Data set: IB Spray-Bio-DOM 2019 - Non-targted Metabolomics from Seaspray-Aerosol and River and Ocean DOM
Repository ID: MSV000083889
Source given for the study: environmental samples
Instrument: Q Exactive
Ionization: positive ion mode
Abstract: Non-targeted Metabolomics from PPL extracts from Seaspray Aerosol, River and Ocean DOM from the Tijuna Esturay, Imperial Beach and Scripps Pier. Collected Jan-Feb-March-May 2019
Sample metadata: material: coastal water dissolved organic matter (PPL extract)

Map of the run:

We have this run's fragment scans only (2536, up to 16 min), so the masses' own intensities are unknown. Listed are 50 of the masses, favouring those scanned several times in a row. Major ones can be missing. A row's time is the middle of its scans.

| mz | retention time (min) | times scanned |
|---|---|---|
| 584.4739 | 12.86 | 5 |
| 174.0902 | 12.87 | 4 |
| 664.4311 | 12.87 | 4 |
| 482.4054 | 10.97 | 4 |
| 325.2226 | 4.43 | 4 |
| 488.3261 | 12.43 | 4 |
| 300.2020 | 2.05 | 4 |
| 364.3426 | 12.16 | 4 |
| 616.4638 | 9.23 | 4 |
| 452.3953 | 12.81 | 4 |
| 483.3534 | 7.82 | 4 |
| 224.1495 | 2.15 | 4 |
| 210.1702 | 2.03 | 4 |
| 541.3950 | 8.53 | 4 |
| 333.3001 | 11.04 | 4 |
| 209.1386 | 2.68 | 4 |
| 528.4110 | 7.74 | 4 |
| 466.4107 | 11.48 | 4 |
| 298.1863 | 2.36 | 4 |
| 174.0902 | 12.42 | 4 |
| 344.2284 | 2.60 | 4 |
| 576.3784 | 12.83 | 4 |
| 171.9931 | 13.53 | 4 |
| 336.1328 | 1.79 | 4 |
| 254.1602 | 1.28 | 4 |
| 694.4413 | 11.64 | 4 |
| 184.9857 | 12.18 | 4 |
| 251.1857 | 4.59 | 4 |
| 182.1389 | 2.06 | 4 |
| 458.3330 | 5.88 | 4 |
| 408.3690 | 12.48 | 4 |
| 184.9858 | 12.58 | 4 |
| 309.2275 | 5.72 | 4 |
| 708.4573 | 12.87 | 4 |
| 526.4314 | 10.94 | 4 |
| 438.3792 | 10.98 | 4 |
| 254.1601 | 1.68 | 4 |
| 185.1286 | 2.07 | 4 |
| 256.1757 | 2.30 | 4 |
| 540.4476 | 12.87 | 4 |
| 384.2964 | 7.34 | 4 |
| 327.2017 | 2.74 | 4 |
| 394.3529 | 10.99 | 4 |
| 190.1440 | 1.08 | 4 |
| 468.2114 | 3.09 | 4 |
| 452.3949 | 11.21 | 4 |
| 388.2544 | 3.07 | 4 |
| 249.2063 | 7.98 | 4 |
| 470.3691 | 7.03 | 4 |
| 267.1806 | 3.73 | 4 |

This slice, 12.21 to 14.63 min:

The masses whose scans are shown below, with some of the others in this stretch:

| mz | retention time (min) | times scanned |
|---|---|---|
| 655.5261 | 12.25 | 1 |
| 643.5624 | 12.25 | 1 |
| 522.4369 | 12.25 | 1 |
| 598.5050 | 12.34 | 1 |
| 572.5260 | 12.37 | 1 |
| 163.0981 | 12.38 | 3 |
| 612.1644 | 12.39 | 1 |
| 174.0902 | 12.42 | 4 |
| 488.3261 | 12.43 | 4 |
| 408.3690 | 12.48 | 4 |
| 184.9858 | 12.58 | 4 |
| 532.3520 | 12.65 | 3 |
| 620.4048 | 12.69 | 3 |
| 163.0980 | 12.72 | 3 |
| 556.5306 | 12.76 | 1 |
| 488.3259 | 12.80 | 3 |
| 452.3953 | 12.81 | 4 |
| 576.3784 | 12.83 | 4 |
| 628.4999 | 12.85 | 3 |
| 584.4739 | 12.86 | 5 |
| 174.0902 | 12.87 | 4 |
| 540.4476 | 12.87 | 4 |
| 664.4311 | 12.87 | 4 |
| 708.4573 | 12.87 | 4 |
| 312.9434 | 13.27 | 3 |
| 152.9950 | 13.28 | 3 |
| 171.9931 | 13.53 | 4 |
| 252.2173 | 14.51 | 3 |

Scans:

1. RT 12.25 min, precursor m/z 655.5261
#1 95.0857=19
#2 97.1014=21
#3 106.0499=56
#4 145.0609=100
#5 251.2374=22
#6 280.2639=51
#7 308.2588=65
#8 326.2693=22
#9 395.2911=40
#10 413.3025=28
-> C37H71N2O7+; most likely C37H70N2O7 as [M+H]+. No structure assigned.
Peak assignments:
- 95.0857 C7H11+
- 97.1014 C7H13+
- 106.0499 C3H8NO3+
- 145.0609 C5H9N2O3+
- 251.2374 C17H31O+
- 280.2639 C18H34NO+
- 308.2588 C19H34NO2+
- 326.2693 C19H36NO3+
- 395.2911 C22H39N2O4+
- 413.3025 C22H41N2O5+

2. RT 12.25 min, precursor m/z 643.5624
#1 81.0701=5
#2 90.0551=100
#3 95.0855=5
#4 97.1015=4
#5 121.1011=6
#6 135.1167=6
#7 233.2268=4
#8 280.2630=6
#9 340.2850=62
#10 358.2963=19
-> Ion formula probably C37H75N2O6+.
Peak assignments:
- 81.0701 C6H9+
- 90.0551 C3H8NO2+
- 95.0855 C7H11+
- 97.1015 C7H13+
- 121.1011 C9H13+
- 135.1167 C10H15+
- 233.2268 C17H29+
- 280.2630 C18H34NO+
- 340.2850 C20H38NO3+
- 358.2963 C20H40NO4+

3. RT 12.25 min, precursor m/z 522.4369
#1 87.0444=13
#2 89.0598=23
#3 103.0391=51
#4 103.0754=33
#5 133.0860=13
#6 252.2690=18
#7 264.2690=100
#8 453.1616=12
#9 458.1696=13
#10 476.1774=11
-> Ion formula probably C28H60NO7+. This ion alone may not settle the call.
Peak assignments:
- 87.0444 C4H7O2+
- 103.0391 C4H7O3+
- 103.0754 C5H11O2+
- 252.2690 C17H34N+
- 264.2690 C18H34N+

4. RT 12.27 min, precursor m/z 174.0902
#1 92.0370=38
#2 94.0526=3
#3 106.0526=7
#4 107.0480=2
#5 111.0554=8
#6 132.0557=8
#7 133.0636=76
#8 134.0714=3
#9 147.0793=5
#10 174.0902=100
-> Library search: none. No formula scored well. Small ions: 132.0557 C7H6N3+.

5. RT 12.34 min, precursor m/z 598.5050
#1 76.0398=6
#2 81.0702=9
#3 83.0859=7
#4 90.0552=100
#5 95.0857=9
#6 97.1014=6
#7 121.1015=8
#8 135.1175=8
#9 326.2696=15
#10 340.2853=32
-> C35H68NO6+; most likely C35H67NO6 as [M+H]+. No structure assigned.
Peak assignments:
- 76.0398 C2H6NO2+
- 81.0702 C6H9+
- 83.0859 C6H11+
- 90.0552 C3H8NO2+
- 95.0857 C7H11+
- 97.1014 C7H13+
- 121.1015 C9H13+
- 135.1175 C10H15+
- 326.2696 C19H36NO3+
- 340.2853 C20H38NO3+

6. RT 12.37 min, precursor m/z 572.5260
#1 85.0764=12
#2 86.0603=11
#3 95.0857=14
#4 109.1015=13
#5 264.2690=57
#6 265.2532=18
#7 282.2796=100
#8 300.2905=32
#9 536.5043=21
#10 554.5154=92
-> Tentatively the lipid Cer 34:0;O4 (C34H69NO5, [M+H]+).
Peak assignments:
- 86.0603 C4H8NO+
- 95.0857 C7H11+
- 109.1015 C8H13+
- 264.2690 C18H34N+
- 265.2532 C18H33O+
- 282.2796 C18H36NO+
- 300.2905 C18H38NO2+
- 536.5043 C34H66NO3+
- 554.5154 C34H68NO4+

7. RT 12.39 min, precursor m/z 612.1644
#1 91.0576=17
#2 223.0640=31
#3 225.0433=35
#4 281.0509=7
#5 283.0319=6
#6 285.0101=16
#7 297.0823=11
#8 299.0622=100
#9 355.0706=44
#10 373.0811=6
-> Reads as siloxane background ion.

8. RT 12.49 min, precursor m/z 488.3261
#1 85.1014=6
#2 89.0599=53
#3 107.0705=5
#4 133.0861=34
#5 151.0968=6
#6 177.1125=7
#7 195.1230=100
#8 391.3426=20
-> [M+NH4]+ of C22H46O8S; probably CCCCCCCCCCCCCCOCCOCCOCCOCCOS(=O)(=O)O or a near isomer.
Peak assignments:
- 85.1014 C6H13+
- 89.0599 C4H9O2+
- 107.0705 C4H11O3+
- 151.0968 C6H15O4+
- 177.1125 C8H17O4+
- 195.1230 C8H19O5+
- 391.3426 C22H47O5+

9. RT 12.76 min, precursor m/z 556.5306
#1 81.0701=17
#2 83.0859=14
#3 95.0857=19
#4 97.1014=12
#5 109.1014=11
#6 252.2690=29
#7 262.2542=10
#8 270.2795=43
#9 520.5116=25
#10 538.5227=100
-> Composition C34H70NO4+; not identified further.
Peak assignments:
- 81.0701 C6H9+
- 83.0859 C6H11+
- 95.0857 C7H11+
- 97.1014 C7H13+
- 109.1014 C8H13+
- 252.2690 C17H34N+
- 262.2542 C18H32N+
- 270.2795 C17H36NO+

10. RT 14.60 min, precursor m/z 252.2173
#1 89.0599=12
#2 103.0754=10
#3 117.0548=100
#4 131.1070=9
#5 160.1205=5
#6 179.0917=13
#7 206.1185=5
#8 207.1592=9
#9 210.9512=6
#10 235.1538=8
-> Ion formula probably C12H30NO4+.
Peak assignments:
- 89.0599 C4H9O2+
- 103.0754 C5H11O2+
- 117.0548 C5H9O3+
- 131.1070 C7H15O2+
- 207.1592 C10H23O4+

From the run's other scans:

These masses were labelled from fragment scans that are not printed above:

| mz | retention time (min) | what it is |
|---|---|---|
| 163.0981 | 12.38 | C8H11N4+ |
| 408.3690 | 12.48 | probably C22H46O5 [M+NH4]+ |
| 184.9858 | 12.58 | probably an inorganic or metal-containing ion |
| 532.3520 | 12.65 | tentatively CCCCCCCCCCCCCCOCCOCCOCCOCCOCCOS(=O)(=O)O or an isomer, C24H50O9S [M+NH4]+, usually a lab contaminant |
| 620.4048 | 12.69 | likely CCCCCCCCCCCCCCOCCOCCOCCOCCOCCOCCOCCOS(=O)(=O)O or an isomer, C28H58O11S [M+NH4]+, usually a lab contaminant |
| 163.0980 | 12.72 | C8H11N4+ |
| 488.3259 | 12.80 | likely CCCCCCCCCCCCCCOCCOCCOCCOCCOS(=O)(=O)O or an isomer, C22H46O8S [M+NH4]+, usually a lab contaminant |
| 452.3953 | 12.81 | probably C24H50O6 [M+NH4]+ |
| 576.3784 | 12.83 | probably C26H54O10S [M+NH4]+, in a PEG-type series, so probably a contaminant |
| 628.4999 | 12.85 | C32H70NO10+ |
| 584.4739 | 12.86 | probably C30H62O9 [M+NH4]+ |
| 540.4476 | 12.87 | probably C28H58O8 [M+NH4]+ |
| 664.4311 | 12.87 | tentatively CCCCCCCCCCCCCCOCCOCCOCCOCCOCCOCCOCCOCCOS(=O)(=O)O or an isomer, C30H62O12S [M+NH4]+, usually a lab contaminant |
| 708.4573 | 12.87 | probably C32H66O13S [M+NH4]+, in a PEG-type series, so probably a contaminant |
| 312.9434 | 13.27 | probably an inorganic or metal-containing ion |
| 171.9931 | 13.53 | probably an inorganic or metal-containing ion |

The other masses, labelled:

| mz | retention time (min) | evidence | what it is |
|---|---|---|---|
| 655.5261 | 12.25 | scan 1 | probably C37H70N2O7 [M+H]+ |
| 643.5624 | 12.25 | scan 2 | tentatively C37H75N2O6+ |
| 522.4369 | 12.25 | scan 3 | tentatively C28H60NO7+ |
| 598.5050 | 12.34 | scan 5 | probably C35H67NO6 [M+H]+ |
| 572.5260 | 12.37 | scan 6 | tentatively Cer 34:0;O4, C34H69NO5 [M+H]+ |
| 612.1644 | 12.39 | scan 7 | probably a siloxane background ion |
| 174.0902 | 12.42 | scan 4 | unknown |
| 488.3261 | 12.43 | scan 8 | likely CCCCCCCCCCCCCCOCCOCCOCCOCCOS(=O)(=O)O or an isomer, C22H46O8S [M+NH4]+, usually a lab contaminant |
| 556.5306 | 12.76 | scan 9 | C34H70NO4+ |
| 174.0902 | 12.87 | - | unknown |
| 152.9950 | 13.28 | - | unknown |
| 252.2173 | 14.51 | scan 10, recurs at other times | tentatively C12H30NO4+ (perhaps background, or a peak's tail) |